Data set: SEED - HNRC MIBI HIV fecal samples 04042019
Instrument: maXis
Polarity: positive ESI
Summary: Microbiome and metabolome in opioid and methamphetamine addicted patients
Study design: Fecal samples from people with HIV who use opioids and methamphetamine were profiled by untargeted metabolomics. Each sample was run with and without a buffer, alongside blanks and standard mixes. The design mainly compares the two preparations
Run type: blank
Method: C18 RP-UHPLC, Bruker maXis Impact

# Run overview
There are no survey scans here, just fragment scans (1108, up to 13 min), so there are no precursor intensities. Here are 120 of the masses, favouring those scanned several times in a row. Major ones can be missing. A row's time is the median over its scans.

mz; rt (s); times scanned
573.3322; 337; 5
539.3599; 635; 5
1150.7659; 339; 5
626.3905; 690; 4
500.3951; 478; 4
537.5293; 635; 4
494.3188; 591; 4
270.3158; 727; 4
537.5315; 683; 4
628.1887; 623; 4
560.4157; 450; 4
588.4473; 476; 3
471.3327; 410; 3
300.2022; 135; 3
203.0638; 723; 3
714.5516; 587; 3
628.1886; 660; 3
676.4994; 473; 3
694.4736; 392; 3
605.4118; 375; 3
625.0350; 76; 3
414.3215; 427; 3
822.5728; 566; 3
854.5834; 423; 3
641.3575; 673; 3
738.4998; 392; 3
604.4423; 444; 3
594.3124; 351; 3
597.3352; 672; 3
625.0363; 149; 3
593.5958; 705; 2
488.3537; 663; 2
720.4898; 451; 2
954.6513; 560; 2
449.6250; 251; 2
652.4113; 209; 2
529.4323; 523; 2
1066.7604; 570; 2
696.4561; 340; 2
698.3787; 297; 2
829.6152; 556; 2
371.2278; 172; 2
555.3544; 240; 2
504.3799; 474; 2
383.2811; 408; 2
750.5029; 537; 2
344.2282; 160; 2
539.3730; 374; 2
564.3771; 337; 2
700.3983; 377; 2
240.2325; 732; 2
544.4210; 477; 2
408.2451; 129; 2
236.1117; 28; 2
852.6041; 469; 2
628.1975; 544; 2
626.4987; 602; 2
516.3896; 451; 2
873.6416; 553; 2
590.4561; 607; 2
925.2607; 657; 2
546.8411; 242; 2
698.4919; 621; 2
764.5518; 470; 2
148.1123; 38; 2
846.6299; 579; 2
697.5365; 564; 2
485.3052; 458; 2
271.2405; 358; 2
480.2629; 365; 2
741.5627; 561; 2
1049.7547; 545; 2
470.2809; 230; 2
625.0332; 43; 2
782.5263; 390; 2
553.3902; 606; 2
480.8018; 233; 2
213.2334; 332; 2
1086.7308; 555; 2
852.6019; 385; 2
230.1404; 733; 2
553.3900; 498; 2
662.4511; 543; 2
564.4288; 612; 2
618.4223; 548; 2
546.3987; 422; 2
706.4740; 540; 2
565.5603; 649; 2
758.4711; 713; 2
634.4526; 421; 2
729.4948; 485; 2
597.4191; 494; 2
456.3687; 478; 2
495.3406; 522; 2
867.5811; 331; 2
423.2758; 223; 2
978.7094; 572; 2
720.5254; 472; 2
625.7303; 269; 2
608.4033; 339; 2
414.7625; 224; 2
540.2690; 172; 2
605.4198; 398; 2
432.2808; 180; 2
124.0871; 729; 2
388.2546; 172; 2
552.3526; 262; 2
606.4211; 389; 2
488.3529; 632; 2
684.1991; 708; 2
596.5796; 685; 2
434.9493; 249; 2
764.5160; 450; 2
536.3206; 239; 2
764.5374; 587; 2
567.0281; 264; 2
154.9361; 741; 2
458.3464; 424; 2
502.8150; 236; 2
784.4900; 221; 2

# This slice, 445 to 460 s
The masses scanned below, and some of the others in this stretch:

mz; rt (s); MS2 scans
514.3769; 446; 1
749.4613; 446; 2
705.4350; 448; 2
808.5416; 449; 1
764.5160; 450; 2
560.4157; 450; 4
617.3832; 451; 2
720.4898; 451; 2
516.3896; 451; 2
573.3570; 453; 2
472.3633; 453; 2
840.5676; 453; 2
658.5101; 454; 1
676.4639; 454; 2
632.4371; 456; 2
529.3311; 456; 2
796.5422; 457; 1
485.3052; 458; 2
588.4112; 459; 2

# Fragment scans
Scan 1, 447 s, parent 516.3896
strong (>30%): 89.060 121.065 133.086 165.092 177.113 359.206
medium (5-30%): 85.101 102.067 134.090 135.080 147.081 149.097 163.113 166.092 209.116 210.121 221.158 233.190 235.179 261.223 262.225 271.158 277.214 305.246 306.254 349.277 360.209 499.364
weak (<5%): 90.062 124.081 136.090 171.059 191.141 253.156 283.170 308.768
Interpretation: [M+NH4]+ of C28H50O7; a weak lead is CCCCCCCCCCc1ccc(OCCOCCOCCOCCOCCOCCO)cc1 or something close to it. Confidence 0.52.
Peak assignments:
m/z 499.364 C28H51O7+ (loss of NH3)
m/z 359.206 C18H31O7+
m/z 283.170 C19H23O2+
m/z 261.223 C18H29O+
m/z 163.113 C11H15O+
m/z 149.097 C10H13O+
m/z 135.080 C9H11O+
m/z 121.065 C8H9O+
m/z 85.101 C6H13+
Ranked candidates for C28H50O7 [M+NH4]+:
CCCCCCCCCCc1ccc(OCCOCCOCCOCCOCCOCCO)cc1 (0.30)
CCCCCCCC(C)(C)c1ccc(OCCOCCOCCOCCOCCOCCO)cc1 (in silico) (0.03)
something else (0.67)

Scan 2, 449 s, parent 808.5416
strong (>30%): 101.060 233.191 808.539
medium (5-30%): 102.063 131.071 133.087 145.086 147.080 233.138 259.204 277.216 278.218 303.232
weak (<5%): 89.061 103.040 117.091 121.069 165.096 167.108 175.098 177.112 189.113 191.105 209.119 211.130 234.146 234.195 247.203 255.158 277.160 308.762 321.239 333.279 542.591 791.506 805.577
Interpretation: Best ion formula, uncertain: C41H78NO14+. Confidence 0.51.
Peak assignments:
m/z 808.539 C41H78NO14+ precursor
m/z 303.232 C20H31O2+
m/z 277.216 C18H29O2+
m/z 259.204 C18H27O+
m/z 233.138 C11H21O5+
m/z 209.119 C12H17O3+
m/z 189.113 C9H17O4+
m/z 167.108 C10H15O2+
m/z 145.086 C7H13O3+
m/z 101.060 C5H9O2+
m/z 89.061 C4H9O2+

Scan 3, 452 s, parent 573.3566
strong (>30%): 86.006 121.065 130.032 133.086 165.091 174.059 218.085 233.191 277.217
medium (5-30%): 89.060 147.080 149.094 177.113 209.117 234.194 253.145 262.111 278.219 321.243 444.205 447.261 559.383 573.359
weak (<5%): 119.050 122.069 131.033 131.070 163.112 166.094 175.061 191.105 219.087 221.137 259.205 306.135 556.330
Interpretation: C29H53N2O7S+; most likely C29H49NO7S as [M+NH4]+. No structure assigned. Confidence 0.76.
Peak assignments:
m/z 573.359 C29H53N2O7S+ precursor
m/z 447.261 C26H39O4S+
m/z 444.205 C21H34NO7S+
m/z 321.243 C20H33O3+
m/z 277.217 C18H29O2+
m/z 262.111 C11H20NO4S+
m/z 259.205 C18H27O+
m/z 253.145 C14H21O4+
m/z 218.085 C9H16NO3S+
m/z 209.117 C12H17O3+
m/z 174.059 C7H12NO2S+
m/z 130.032 C5H8NOS+
m/z 121.065 C8H9O+
m/z 86.006 C3H4NS+

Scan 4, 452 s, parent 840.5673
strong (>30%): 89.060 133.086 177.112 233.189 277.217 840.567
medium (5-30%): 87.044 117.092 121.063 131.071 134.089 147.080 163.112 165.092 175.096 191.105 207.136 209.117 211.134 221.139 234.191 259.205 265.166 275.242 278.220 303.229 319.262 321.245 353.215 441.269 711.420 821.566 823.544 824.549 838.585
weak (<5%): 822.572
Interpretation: C42H82NO15+; most likely C42H78O15 as [M+NH4]+. No structure assigned. Confidence 0.70.
Peak assignments:
m/z 840.567 C42H82NO15+ precursor
m/z 823.544 C42H79O15+ (loss of NH3)
m/z 711.420 C34H63O15+
m/z 441.269 C20H41O10+
m/z 321.245 C20H33O3+
m/z 319.262 C21H35O2+
m/z 277.217 C18H29O2+
m/z 265.166 C12H25O6+
m/z 259.205 C18H27O+
m/z 211.134 C12H19O3+
m/z 209.117 C12H17O3+
m/z 163.112 C11H15O+
m/z 117.092 C6H13O2+
m/z 89.060 C4H9O2+
m/z 87.044 C4H7O2+

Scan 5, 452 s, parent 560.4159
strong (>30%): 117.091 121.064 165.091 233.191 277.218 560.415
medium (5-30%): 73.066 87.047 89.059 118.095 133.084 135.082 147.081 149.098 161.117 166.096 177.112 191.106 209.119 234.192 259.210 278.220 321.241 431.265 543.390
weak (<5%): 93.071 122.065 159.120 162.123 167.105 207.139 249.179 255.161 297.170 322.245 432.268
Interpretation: C30H58NO8+; most likely C30H54O8 as [M+NH4]+. No structure assigned. A better scan would help confirm this. Confidence 0.91.
Peak assignments:
m/z 560.415 C30H58NO8+ precursor
m/z 543.390 C30H55O8+ (loss of NH3)
m/z 431.265 C22H39O8+
m/z 297.170 C16H25O5+
m/z 277.218 C18H29O2+
m/z 209.119 C12H17O3+
m/z 207.139 C13H19O2+
m/z 191.106 C12H15O2+
m/z 161.117 C8H17O3+
m/z 149.098 C10H13O+
m/z 135.082 C9H11O+
m/z 121.064 C8H9O+
m/z 117.091 C6H13O2+
m/z 73.066 C4H9O+

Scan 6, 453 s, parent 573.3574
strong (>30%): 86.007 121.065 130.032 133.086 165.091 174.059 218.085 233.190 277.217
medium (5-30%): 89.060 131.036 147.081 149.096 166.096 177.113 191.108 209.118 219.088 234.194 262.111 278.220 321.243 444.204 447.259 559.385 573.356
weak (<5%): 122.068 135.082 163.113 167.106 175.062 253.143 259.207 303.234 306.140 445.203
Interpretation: C29H53N2O7S+; most likely C29H49NO7S as [M+NH4]+. No structure assigned. Confidence 0.76.
Peak assignments:
m/z 573.356 C29H53N2O7S+ precursor
m/z 447.259 C26H39O4S+
m/z 444.204 C21H34NO7S+
m/z 321.243 C20H33O3+
m/z 277.217 C18H29O2+
m/z 262.111 C11H20NO4S+
m/z 253.143 C14H21O4+
m/z 218.085 C9H16NO3S+
m/z 209.118 C12H17O3+
m/z 191.108 C12H15O2+
m/z 174.059 C7H12NO2S+
m/z 167.106 C10H15O2+
m/z 149.096 C10H13O+
m/z 135.082 C9H11O+
m/z 130.032 C5H8NOS+
m/z 121.065 C8H9O+
m/z 86.007 C3H4NS+

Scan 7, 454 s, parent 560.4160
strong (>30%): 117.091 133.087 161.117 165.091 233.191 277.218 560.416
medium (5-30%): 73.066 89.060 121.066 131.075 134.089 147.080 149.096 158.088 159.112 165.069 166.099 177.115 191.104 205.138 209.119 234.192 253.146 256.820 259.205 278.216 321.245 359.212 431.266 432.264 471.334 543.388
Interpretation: C30H58NO8+; most likely C30H54O8 as [M+NH4]+. No structure assigned. A better scan would help confirm this. Confidence 0.91.
Peak assignments:
m/z 560.416 C30H58NO8+ precursor
m/z 543.388 C30H55O8+ (loss of NH3)
m/z 471.334 C26H47O7+ (loss of C4H11NO)
m/z 432.264 C21H38NO8+
m/z 431.266 C22H39O8+
m/z 277.218 C18H29O2+
m/z 259.205 C18H27O+
m/z 253.146 C14H21O4+
m/z 209.119 C12H17O3+
m/z 165.069 C13H9+
m/z 161.117 C8H17O3+
m/z 149.096 C10H13O+
m/z 121.066 C8H9O+
m/z 117.091 C6H13O2+
m/z 73.066 C4H9O+

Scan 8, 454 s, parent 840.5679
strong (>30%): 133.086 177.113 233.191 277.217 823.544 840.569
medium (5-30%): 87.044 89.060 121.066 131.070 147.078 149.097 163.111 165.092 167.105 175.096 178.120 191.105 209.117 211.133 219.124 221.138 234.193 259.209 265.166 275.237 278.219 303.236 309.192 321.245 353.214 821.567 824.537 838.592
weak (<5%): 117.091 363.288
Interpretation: C42H82NO15+; most likely C42H78O15 as [M+NH4]+. No structure assigned. Confidence 0.85.
Peak assignments:
m/z 840.569 C42H82NO15+ precursor
m/z 824.537 C41H78NO15+ (loss of CH4)
m/z 823.544 C42H79O15+ (loss of NH3)
m/z 363.288 C23H39O3+
m/z 353.214 C23H29O3+
m/z 321.245 C20H33O3+
m/z 309.192 C14H29O7+
m/z 277.217 C18H29O2+
m/z 275.237 C19H31O+
m/z 265.166 C12H25O6+
m/z 259.209 C18H27O+
m/z 219.124 C10H19O5+
m/z 211.133 C12H19O3+
m/z 209.117 C12H17O3+
m/z 163.111 C11H15O+
m/z 149.097 C10H13O+
m/z 121.066 C8H9O+
m/z 117.091 C6H13O2+
m/z 89.060 C4H9O2+
m/z 87.044 C4H7O2+
Ranked candidates for C42H78O15 [M+NH4]+:
Triton X-100.14, CC(C)(C)CC(C)(C)c1ccc(OCCOCCOCCOCCOCCOCCOCCOCCOCCOCCOCCOCCOCCOCCO)cc1 (0.45)
CCCCCCCCc1ccc(OCCOCCOCCOCCOCCOCCOCCOCCOCCOCCOCCOCCOCCOCCO)cc1 (0.15)
something else (0.40)

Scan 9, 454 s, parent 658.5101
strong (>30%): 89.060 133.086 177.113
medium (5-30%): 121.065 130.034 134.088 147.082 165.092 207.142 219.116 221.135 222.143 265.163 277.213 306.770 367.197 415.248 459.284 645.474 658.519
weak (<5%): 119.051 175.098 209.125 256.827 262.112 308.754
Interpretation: C33H72NO11+; most likely C33H68O11 as [M+NH4]+. No structure assigned. Confidence 0.72. Class: Organooxygen compounds.
Peak assignments:
m/z 658.519 C33H72NO11+ precursor
m/z 459.284 C20H43O11+
m/z 265.163 C12H25O6+
m/z 219.116 C17H15+
m/z 121.065 C8H9O+
m/z 89.060 C4H9O2+
Ranked candidates for C33H68O11 [M+NH4]+:
CCCCCCCCCCCC(C)OCCOCCOCCOCCOCCOCCOCCOCCOCCOCCO (0.18)
C13-Alcohol-10-ethoxylate, CCCCCCCCCCCCCOCCOCCOCCOCCOCCOCCOCCOCCOCCOCCO (0.11)
something else (0.71)

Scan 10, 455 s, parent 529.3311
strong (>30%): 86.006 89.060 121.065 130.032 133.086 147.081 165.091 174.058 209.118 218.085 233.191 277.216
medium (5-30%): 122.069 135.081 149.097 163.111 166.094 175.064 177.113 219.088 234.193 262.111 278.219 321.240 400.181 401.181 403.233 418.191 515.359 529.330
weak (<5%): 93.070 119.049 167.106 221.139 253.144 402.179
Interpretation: Fragments with one fitting formula: 89.060 C4H9O2+. Often a marker: 89.060 (polyethylene glycol unit); isomers are possible. Formula candidates: C27H49N2O6S+ 0.32.

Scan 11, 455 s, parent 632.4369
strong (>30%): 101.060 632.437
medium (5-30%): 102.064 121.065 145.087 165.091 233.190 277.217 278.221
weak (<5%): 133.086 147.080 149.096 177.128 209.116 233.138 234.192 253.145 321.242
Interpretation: C33H62NO10+; most likely C33H58O10 as [M+NH4]+. No structure assigned. Confidence 0.99.
Peak assignments:
m/z 632.437 C33H62NO10+ precursor
m/z 277.217 C18H29O2+
m/z 233.138 C11H21O5+
m/z 145.087 C7H13O3+
m/z 121.065 C8H9O+
m/z 101.060 C5H9O2+
Ranked candidates for C33H58O10 [M+NH4]+:
CCC(=O)OCCOCCOCCOCCOCCOCCOCCOCCOc1ccc(C(C)(C)CC(C)(C)C)cc1 (in silico) (0.08)
CCCCCCCCc1ccc(OCCOCCOCCOCCOCCOCCOCCOCCC(=O)OCC)cc1 (0.03)
something else (0.89)

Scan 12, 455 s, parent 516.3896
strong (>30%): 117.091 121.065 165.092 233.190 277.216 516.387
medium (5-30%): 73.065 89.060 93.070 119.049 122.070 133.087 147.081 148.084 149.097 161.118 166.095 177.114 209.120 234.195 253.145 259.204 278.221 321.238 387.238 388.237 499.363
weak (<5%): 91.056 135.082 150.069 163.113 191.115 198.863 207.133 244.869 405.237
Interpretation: Best ion formula, uncertain: C28H54NO7+. Confidence 0.60.
Peak assignments:
m/z 516.387 C28H54NO7+ precursor
m/z 499.363 C28H51O7+ (loss of NH3)
m/z 388.237 C19H34NO7+
m/z 387.238 C20H35O7+
m/z 277.216 C18H29O2+
m/z 253.145 C14H21O4+
m/z 161.118 C8H17O3+
m/z 149.097 C10H13O+
m/z 121.065 C8H9O+
m/z 119.049 C8H7O+
m/z 117.091 C6H13O2+
m/z 93.070 C7H9+
m/z 73.065 C4H9O+

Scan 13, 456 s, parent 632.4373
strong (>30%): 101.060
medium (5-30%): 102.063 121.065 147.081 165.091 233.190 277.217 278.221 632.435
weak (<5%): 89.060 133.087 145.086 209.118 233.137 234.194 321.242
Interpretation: C33H62NO10+; most likely C33H58O10 as [M+NH4]+. No structure assigned. Confidence 0.99.
Peak assignments:
m/z 632.435 C33H62NO10+ precursor
m/z 277.217 C18H29O2+
m/z 121.065 C8H9O+
m/z 101.060 C5H9O2+
Ranked candidates for C33H58O10 [M+NH4]+:
CCC(=O)OCCOCCOCCOCCOCCOCCOCCOCCOc1ccc(C(C)(C)CC(C)(C)C)cc1 (in silico) (0.08)
CCCCCCCCc1ccc(OCCOCCOCCOCCOCCOCCOCCOCCC(=O)OCC)cc1 (0.03)
something else (0.89)

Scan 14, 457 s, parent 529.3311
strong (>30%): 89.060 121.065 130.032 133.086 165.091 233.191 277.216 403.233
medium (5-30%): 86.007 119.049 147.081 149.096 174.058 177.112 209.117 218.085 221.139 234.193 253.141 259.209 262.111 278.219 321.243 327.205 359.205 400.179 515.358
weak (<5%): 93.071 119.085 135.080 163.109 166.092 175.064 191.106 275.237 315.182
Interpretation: Fragments with one fitting formula: 89.060 C4H9O2+. Often a marker: 89.060 (polyethylene glycol unit); isomers are possible. Formula candidates: C27H49N2O6S+ 0.30.

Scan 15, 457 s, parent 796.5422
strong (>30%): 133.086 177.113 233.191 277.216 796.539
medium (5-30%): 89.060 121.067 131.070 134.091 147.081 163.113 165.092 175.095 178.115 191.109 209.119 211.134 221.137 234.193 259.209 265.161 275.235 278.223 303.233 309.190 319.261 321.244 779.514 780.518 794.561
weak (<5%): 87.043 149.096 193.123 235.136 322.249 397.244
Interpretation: C40H78NO14+; most likely C40H74O14 as [M+NH4]+. No structure assigned. Confidence 0.88.
Peak assignments:
m/z 796.539 C40H78NO14+ precursor
m/z 779.514 C40H75O14+ (loss of NH3)
m/z 397.244 C18H37O9+
m/z 321.244 C20H33O3+
m/z 309.190 C14H29O7+
m/z 303.233 C20H31O2+
m/z 277.216 C18H29O2+
m/z 265.161 C19H21O+
m/z 211.134 C12H19O3+
m/z 209.119 C12H17O3+
m/z 193.123 C12H17O2+
m/z 163.113 C11H15O+
m/z 149.096 C10H13O+
m/z 89.060 C4H9O2+
m/z 87.043 C4H7O2+
Ranked candidates for C40H74O14 [M+NH4]+:
Triton X-100.13, CC(C)(C)CC(C)(C)c1ccc(OCCOCCOCCOCCOCCOCCOCCOCCOCCOCCOCCOCCOCCO)cc1 (0.27)
CCCCCCCCc1ccc(OCCOCCOCCOCCOCCOCCOCCOCCOCCOCCOCCOCCOCCO)cc1 (0.13)
something else (0.60)

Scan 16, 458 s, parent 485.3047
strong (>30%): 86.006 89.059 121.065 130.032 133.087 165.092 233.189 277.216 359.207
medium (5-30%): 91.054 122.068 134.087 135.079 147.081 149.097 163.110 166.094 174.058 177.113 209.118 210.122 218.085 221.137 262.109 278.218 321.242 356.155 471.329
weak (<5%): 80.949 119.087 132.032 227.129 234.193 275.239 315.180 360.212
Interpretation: C25H45N2O5S+; most likely C25H41NO5S as [M+NH4]+. No structure assigned. Confidence 0.80.
Peak assignments:
m/z 359.207 C22H31O2S+
m/z 356.155 C17H26NO5S+
m/z 277.216 C18H29O2+
m/z 262.109 C14H16NO4+
m/z 218.085 C9H16NO3S+
m/z 209.118 C12H17O3+
m/z 174.058 C7H12NO2S+
m/z 149.097 C10H13O+
m/z 130.032 C5H8NOS+
m/z 121.065 C8H9O+
m/z 91.054 C7H7+
m/z 86.006 C3H4NS+

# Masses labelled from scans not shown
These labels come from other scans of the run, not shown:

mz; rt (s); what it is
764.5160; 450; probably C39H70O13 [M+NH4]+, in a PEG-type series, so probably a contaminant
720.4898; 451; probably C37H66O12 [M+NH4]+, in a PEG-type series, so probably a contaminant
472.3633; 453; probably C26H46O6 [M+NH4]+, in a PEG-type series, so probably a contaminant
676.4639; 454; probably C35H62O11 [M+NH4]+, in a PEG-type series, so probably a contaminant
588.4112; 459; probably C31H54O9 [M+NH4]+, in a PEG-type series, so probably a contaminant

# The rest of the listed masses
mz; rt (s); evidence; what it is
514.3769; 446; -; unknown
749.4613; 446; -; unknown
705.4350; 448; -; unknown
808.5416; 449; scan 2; tentatively C41H78NO14+, in a PEG-type series, so probably a contaminant
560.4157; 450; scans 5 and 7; probably C30H54O8 [M+NH4]+, in a PEG-type series, so probably a contaminant
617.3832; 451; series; probably an ethoxylated polymer, in a series 44.026 Da apart in neutral mass
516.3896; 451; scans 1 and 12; tentatively CCCCCCCCCCc1ccc(OCCOCCOCCOCCOCCOCCO)cc1 or an isomer, C28H50O7 [M+NH4]+, usually a lab contaminant
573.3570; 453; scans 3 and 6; probably C29H49NO7S [M+NH4]+
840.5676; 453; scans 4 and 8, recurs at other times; probably C42H78O15 [M+NH4]+ (perhaps background, or a peak's tail)
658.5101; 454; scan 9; probably C33H68O11 [M+NH4]+
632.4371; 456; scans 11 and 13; probably C33H58O10 [M+NH4]+, in a PEG-type series, so probably a contaminant
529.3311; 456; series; probably an ethoxylated polymer, in a series 44.026 Da apart in neutral mass
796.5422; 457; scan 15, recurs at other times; probably C40H74O14 [M+NH4]+ (perhaps background, or a peak's tail)
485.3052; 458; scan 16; probably C25H41NO5S [M+NH4]+